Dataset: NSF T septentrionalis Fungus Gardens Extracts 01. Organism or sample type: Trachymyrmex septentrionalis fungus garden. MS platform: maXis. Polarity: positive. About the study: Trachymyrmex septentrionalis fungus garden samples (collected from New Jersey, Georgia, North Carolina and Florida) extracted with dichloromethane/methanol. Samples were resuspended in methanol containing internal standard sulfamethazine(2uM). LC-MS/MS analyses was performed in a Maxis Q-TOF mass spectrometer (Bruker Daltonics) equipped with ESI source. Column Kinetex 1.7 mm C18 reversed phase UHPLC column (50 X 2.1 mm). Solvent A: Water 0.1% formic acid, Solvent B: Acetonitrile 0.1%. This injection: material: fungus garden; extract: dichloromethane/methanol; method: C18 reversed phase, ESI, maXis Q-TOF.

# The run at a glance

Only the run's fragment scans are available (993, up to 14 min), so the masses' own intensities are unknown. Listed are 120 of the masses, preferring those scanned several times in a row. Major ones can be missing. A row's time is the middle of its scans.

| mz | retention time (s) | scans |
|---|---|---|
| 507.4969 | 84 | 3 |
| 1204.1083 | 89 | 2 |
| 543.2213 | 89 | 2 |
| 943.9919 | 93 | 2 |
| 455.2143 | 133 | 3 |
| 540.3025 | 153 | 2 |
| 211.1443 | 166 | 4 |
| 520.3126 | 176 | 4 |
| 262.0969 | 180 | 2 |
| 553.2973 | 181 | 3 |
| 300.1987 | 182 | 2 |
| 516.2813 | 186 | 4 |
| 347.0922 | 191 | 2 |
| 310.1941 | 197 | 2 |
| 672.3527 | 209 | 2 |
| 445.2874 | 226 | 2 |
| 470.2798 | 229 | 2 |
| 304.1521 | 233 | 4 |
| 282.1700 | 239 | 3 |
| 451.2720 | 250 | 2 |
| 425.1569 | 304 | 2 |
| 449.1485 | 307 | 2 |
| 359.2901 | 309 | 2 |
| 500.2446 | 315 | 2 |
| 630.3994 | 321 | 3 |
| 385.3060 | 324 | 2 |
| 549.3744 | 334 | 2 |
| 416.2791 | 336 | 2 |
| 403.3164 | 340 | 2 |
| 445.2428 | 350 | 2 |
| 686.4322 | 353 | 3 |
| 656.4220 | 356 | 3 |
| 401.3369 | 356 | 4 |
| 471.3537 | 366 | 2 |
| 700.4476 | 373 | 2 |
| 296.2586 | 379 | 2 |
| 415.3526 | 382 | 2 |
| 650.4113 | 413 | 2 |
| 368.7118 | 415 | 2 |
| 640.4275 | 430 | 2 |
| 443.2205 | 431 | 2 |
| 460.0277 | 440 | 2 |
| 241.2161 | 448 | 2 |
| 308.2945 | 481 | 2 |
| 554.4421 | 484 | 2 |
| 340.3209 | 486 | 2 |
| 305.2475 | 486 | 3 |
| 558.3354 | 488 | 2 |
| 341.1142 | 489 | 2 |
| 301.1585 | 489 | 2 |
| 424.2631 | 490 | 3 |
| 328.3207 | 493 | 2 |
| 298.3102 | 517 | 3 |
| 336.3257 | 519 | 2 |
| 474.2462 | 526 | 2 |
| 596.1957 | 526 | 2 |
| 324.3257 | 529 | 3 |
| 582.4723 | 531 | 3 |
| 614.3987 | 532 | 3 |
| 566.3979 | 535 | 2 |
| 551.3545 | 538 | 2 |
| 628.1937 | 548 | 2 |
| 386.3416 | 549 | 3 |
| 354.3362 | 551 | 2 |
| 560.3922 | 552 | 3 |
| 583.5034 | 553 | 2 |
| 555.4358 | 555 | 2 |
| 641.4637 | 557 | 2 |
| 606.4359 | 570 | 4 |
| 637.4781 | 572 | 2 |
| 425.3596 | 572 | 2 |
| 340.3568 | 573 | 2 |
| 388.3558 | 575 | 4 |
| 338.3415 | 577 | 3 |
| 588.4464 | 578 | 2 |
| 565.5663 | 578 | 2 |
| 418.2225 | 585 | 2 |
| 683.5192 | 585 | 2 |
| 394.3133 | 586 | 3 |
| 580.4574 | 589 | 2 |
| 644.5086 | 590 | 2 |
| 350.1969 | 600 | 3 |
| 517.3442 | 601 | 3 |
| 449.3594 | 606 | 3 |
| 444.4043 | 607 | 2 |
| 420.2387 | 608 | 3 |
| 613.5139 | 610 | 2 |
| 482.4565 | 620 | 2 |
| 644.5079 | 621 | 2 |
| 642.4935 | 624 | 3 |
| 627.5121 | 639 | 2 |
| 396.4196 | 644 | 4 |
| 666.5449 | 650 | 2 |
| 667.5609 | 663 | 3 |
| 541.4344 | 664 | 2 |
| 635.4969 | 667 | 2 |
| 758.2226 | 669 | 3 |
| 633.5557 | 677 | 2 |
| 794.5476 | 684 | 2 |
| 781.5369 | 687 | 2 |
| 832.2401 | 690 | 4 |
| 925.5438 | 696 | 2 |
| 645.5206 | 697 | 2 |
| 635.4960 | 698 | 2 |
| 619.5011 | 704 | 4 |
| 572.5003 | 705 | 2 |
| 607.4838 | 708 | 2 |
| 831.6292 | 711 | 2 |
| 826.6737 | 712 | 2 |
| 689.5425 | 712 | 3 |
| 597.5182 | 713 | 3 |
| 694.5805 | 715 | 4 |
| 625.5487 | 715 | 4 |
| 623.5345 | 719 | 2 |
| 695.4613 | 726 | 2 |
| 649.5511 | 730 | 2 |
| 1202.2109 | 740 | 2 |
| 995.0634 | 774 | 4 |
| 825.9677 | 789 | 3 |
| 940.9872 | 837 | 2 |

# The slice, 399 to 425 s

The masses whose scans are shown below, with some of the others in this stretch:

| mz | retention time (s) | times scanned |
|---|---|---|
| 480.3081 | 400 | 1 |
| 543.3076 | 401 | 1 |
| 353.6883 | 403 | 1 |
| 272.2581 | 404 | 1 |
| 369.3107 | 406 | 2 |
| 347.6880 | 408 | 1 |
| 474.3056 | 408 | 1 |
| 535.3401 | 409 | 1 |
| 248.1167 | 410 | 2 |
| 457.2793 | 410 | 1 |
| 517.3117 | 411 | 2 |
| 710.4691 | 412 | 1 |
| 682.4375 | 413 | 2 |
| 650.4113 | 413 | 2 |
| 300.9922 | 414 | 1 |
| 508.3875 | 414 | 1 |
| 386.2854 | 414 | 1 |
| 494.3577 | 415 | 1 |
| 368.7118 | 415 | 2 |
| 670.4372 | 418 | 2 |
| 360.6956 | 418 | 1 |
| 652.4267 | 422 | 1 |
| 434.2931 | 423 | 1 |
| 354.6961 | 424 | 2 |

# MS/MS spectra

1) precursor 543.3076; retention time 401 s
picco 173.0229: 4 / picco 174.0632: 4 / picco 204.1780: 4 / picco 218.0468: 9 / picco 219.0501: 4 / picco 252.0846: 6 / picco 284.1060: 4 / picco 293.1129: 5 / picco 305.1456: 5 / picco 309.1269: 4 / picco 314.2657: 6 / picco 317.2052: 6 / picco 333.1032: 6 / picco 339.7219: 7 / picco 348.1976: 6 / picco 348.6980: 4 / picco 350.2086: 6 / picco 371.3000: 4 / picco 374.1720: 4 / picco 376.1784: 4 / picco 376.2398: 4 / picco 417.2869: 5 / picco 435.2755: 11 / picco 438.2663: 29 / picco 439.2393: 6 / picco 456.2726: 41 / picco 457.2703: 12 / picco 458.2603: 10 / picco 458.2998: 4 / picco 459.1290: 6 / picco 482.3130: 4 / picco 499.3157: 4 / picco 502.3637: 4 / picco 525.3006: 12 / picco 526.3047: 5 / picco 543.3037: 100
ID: Ranked ion formulas (unconfirmed): C27H47N2O7S+, score 0.22.

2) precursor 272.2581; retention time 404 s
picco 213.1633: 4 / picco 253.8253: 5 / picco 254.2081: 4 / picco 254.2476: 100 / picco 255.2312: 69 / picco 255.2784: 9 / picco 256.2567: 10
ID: Composition C16H34NO2+; not identified further.
Fragment ions: 254.2476 = C16H32NO+ loss of H2O; 255.2312 = C16H31O2+ loss of NH3
Chance of each structure for C16H33NO2 [M+H]+: Myristoyl Ethanolamide, CCCCCCCCCCCCCC(=O)NCCO: 23%; other: 77%

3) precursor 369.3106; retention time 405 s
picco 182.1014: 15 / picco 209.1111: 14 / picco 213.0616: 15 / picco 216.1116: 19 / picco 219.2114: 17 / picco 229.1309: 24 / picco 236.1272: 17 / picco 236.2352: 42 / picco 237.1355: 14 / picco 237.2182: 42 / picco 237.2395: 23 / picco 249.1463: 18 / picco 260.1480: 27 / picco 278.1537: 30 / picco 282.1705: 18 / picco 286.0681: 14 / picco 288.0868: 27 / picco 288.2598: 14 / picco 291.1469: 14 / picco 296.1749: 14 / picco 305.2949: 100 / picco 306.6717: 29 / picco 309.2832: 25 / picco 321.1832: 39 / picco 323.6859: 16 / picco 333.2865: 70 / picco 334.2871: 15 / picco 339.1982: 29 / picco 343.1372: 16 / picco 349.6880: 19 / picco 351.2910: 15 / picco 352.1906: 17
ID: Ion formula probably C21H41N2O3+. Some main peaks are unassigned, so the spectrum may be mixed.

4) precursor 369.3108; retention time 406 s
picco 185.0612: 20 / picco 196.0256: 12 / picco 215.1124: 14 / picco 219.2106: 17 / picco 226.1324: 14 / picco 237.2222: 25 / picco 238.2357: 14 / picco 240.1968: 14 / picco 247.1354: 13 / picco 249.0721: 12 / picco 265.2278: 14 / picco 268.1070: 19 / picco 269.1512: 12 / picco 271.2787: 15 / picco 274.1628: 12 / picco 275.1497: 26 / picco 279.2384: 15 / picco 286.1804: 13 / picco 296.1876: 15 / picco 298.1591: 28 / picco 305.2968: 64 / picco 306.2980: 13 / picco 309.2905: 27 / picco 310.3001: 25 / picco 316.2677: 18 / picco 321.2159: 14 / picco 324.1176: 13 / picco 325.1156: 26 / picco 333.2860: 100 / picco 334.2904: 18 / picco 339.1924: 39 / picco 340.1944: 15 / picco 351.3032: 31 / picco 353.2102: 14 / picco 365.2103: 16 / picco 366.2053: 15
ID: Ion formula probably C21H41N2O3+.

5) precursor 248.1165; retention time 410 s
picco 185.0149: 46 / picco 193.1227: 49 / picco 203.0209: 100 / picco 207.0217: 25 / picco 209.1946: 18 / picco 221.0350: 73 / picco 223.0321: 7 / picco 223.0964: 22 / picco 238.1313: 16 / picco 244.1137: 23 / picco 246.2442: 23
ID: Ion formula probably C10H19ClN3O2+. This scan alone may not settle the call. Some main peaks are unassigned, so the spectrum may be mixed.

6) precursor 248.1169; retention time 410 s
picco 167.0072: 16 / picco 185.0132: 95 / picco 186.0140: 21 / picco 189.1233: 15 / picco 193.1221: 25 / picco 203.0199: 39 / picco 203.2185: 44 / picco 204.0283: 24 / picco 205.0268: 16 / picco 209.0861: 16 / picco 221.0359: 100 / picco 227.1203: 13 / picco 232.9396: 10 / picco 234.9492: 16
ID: Ion formula probably C10H19ClN3O2+. This scan alone may not settle the call. Some main peaks are unassigned, so the spectrum may be mixed.

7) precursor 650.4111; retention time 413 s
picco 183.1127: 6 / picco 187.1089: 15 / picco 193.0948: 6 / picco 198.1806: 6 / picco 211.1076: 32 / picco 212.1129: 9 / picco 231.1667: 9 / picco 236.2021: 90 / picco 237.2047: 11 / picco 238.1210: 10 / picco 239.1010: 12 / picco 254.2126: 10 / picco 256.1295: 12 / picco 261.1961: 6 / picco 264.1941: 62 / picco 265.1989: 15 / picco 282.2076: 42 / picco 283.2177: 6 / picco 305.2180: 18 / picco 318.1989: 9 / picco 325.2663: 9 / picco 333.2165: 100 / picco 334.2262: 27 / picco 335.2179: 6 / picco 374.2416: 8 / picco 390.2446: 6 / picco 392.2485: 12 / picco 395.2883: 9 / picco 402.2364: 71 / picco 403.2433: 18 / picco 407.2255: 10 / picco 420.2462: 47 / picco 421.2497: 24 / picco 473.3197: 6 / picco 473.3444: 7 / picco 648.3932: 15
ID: Likely formula C33H55N5O8 ([M+H]+, ion C33H56N5O8+). Class: Peptidomimetics.
Fragment ions: 183.1127 = C9H15N2O2+; 211.1076 = C10H15N2O3+; 238.1210 = C14H14N4+•; 239.1010 = C9H13N5O3+•; 256.1295 = C11H18N3O4+; 261.1961 = C16H25N2O+; 282.2076 = C19H26N2+•; 283.2177 = C19H27N2+; 305.2180 = C13H29N4O4+; 333.2165 = C19H29N2O3+; 334.2262 = C22H28N3+; 335.2179 = C15H31N2O6+; 392.2485 = C16H34N5O6+; 403.2433 = C19H35N2O7+

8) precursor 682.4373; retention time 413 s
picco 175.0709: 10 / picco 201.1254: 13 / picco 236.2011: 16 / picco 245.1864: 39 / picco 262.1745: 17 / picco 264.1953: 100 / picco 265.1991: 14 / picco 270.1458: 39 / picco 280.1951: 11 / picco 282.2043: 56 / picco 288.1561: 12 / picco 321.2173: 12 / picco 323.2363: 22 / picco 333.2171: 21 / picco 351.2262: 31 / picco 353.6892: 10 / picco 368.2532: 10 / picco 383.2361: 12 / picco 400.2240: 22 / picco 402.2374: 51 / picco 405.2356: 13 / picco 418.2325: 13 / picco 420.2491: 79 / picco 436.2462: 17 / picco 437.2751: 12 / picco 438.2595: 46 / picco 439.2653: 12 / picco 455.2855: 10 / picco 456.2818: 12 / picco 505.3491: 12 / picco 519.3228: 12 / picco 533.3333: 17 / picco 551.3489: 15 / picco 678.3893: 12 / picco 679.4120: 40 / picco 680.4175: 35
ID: Likely formula C34H59N5O9 ([M+H]+, ion C34H60N5O9+). Class: Peptidomimetics. This scan alone may not settle the call.
Fragment ions: 175.0709 = C6H11N2O4+; 201.1254 = C12H15N3+•; 236.2011 = C15H26NO+; 245.1864 = C12H25N2O3+; 264.1953 = C16H26NO2+; 282.2043 = C14H26N4O2+•; 288.1561 = C12H22N3O5+; 321.2173 = C18H29N2O3+; 323.2363 = C23H31O+; 333.2171 = C19H29N2O3+; 368.2532 = C19H34N3O4+; 400.2240 = C24H32O5+•; 402.2374 = C22H32N3O4+; 418.2325 = C22H32N3O5+; 420.2491 = C22H34N3O5+; 436.2462 = C24H36O7+•; 438.2595 = C22H36N3O6+; 455.2855 = C22H39N4O6+; 456.2818 = C21H38N5O6+; 505.3491 = C25H49N2O8+; 519.3228 = C32H43N2O4+; 533.3333 = C28H45N4O6+; 551.3489 = C33H47N2O5+

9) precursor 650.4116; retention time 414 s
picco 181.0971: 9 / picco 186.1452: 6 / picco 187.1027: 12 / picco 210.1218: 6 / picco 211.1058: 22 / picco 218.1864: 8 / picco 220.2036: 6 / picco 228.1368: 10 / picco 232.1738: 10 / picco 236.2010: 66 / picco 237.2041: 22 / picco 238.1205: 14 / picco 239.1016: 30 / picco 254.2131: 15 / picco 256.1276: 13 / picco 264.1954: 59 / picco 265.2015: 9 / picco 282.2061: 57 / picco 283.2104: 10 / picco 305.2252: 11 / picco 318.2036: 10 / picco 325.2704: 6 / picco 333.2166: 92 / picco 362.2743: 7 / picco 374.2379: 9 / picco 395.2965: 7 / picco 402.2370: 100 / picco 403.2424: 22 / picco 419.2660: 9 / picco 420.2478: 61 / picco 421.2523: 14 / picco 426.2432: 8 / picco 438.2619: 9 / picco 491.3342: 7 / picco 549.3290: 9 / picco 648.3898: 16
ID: Likely formula C33H55N5O8 ([M+H]+, ion C33H56N5O8+).
Fragment ions: 181.0971 = C9H13N2O2+; 218.1864 = C10H24N3O2+; 236.2010 = C15H26NO+; 239.1016 = C11H15N2O4+; 264.1954 = C16H26NO2+; 282.2061 = C16H28NO3+; 305.2252 = C23H29+; 333.2166 = C19H29N2O3+; 362.2743 = C16H36N5O4+; 374.2379 = C16H32N5O5+; 402.2370 = C22H32N3O4+; 419.2660 = C22H35N4O4+; 420.2478 = C22H34N3O5+; 549.3290 = C28H45N4O7+

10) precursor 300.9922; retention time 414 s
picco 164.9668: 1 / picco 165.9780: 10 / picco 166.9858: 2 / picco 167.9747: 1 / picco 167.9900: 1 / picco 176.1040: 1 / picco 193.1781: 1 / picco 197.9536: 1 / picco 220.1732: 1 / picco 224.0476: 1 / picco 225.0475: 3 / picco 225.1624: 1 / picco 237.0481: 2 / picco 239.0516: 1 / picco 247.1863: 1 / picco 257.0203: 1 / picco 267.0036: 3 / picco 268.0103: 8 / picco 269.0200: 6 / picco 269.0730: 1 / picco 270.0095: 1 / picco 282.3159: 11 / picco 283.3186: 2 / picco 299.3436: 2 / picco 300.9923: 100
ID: Likely formula C14H8N2S3 ([M+H]+, ion C14H9N2S3+).

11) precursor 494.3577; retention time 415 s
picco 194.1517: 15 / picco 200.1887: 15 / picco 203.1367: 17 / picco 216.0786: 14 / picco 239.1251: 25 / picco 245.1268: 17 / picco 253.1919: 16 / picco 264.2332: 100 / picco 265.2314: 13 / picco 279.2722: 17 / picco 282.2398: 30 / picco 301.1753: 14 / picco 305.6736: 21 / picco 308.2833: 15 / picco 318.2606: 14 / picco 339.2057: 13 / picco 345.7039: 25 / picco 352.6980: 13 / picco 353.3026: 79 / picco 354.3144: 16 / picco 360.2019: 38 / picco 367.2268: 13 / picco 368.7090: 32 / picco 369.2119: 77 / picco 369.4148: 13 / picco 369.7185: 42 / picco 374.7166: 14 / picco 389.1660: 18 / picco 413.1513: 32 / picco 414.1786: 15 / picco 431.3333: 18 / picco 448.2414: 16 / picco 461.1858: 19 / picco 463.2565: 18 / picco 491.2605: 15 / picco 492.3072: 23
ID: Ion formula probably C27H48N3O5+. This scan alone may not settle the call. Some main peaks are unassigned, so the spectrum may be mixed.

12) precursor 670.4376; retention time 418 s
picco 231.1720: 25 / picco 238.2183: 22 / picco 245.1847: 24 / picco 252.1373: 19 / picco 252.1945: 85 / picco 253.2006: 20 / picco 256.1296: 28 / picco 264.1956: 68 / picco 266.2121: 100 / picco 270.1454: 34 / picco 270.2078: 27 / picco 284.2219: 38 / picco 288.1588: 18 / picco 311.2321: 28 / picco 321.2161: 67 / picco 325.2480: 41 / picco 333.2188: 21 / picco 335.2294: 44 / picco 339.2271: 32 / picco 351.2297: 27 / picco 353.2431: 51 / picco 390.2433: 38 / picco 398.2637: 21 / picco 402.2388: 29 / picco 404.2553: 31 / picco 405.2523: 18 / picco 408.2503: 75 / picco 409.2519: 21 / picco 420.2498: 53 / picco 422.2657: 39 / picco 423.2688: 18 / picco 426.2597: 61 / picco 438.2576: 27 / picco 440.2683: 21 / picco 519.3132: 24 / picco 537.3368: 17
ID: Ion formula probably C33H60N5O9+.
Fragment ions: 231.1720 = C14H21N3+•; 252.1373 = C17H18NO+; 256.1296 = C11H18N3O4+; 264.1956 = C16H26NO2+; 266.2121 = C16H28NO2+; 270.1454 = C12H20N3O4+; 270.2078 = C18H26N2+•; 284.2219 = C16H30NO3+; 288.1588 = C17H22NO3+; 311.2321 = C17H31N2O3+; 321.2161 = C18H29N2O3+; 325.2480 = C18H33N2O3+; 333.2188 = C22H27N3+•; 335.2294 = C14H31N4O5+; 339.2271 = C18H31N2O4+; 351.2297 = C22H29N3O+•; 353.2431 = C19H33N2O4+; 398.2637 = C20H36N3O5+; 402.2388 = C24H34O5+•; 405.2523 = C23H35NO5+•; 420.2498 = C22H34N3O5+; 422.2657 = C22H36N3O5+; 426.2597 = C21H36N3O6+; 438.2576 = C22H36N3O6+; 519.3132 = C24H45N3O9+•
Chance of each structure for C33H59N5O9 [M+H]+: Stephensiolide I, CCCCCCCCCCCC(=O)NC1C(=O)NC(CO)C(=O)NC(CO)C(=O)NC(C(C)C)C(=O)NC(C(C)CC)C(=O)OC1C: 19%; other: 81%

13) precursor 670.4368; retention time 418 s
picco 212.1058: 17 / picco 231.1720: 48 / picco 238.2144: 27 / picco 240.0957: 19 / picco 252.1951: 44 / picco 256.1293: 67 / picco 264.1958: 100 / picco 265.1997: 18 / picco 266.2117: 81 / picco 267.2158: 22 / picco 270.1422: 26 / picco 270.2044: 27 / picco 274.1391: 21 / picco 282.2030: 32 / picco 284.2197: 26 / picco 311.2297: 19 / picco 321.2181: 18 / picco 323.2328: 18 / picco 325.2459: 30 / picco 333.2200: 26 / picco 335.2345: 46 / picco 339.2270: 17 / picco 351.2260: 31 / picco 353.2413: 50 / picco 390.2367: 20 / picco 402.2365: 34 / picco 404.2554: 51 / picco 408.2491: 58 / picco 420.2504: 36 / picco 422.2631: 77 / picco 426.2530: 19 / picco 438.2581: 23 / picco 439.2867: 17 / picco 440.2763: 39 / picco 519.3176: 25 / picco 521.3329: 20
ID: Ion formula probably C33H60N5O9+. This scan alone may not settle the call.
Fragment ions: 231.1720 = C14H21N3+•; 252.1951 = C15H26NO2+; 256.1293 = C11H18N3O4+; 264.1958 = C16H26NO2+; 266.2117 = C16H28NO2+; 274.1391 = C11H20N3O5+; 282.2030 = C11H28N3O5+; 311.2297 = C12H31N4O5+; 321.2181 = C18H29N2O3+; 323.2328 = C18H31N2O3+; 325.2459 = C16H31N5O2+•; 333.2200 = C24H29O+; 335.2345 = C22H29N3+•; 339.2270 = C18H31N2O4+; 390.2367 = C21H32N3O4+; 402.2365 = C19H34N2O7+•; 408.2491 = C21H34N3O5+; 422.2631 = C22H36N3O5+; 438.2581 = C22H36N3O6+; 519.3176 = C29H45NO7+•; 521.3329 = C27H45N4O6+
Chance of each structure for C33H59N5O9 [M+H]+: Stephensiolide I, CCCCCCCCCCCC(=O)NC1C(=O)NC(CO)C(=O)NC(CO)C(=O)NC(C(C)C)C(=O)NC(C(C)CC)C(=O)OC1C: 24%; other: 76%

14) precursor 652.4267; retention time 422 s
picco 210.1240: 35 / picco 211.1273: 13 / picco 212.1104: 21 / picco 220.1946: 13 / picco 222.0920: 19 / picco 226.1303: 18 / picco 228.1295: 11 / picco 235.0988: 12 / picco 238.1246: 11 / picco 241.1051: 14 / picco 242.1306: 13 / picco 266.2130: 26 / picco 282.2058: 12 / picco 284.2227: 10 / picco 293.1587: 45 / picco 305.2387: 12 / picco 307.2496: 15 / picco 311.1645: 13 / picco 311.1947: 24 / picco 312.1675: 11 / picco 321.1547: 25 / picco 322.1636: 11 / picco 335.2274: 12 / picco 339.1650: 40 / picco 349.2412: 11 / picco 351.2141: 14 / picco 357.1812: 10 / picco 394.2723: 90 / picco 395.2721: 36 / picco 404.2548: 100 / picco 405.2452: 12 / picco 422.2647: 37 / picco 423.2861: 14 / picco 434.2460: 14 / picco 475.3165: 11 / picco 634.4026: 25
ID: Ion formula probably C33H58N5O8+. This ion alone may not settle the call.
Fragment ions: 210.1240 = C10H16N3O2+; 222.0920 = C15H12NO+; 226.1303 = C9H16N5O2+; 228.1295 = C5H18N5O5+; 235.0988 = C16H13NO+•; 241.1051 = C10H15N3O4+•; 242.1306 = C16H18O2+•; 282.2058 = C16H28NO3+; 284.2227 = C16H30NO3+; 293.1587 = C13H25O7+; 307.2496 = C17H31N4O+; 311.1645 = C20H23O3+; 322.1636 = C17H24NO5+; 335.2274 = C14H31N4O5+; 339.1650 = C15H23N4O5+; 349.2412 = C24H31NO+•; 351.2141 = C18H29N3O4+•; 357.1812 = C20H25N2O4+; 394.2723 = C23H38O5+•; 404.2548 = C22H34N3O4+; 422.2647 = C22H36N3O5+; 423.2861 = C23H39N2O5+; 475.3165 = C27H43N2O5+

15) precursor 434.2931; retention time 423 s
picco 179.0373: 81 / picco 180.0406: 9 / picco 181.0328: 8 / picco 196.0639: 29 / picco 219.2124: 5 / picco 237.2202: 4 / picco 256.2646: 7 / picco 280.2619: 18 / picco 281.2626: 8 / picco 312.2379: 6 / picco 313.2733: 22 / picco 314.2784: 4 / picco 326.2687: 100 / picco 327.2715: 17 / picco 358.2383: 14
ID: Likely formula C22H43NO5S ([M+H]+, ion C22H44NO5S+).
Fragment ions: 179.0373 = C6H11O4S+; 196.0639 = C6H14NO4S+; 237.2202 = C16H29O+; 280.2619 = C18H34NO+; 313.2733 = C19H37O3+; 326.2687 = C19H36NO3+

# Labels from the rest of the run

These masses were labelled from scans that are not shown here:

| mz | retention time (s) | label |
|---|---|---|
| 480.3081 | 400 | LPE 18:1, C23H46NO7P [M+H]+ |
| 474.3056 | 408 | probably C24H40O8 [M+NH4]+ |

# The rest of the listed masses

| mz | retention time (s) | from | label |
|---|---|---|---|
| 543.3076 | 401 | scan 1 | unlabelled |
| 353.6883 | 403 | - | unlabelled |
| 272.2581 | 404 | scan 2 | C16H34NO2+ |
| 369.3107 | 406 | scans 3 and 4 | tentatively C21H41N2O3+ (the spectrum may be mixed) |
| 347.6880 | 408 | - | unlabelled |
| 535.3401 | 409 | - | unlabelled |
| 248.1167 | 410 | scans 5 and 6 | tentatively C10H19ClN3O2+ (the spectrum may be mixed) |
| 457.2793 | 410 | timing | probably [M+H]+ of the molecule that gives 474.3056 (C24H40O8) |
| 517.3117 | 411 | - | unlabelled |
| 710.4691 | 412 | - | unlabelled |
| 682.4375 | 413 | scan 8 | probably C34H59N5O9 [M+H]+ |
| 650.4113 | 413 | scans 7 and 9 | probably C33H55N5O8 [M+H]+ |
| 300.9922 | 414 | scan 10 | probably C14H8N2S3 [M+H]+ |
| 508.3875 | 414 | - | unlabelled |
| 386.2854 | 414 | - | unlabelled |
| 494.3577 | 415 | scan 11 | tentatively C27H48N3O5+ (the spectrum may be mixed) |
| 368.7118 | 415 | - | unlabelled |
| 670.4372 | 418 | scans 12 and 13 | tentatively C33H60N5O9+ |
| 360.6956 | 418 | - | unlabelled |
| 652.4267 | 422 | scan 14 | tentatively C33H58N5O8+ |
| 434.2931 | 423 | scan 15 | probably C22H43NO5S [M+H]+ |
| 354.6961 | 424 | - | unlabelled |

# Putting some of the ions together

- At 408 s, 2 masses probably come from one molecule, C24H40O8: 474.3056 [M+NH4]+ and 457.2793 [M+H]+.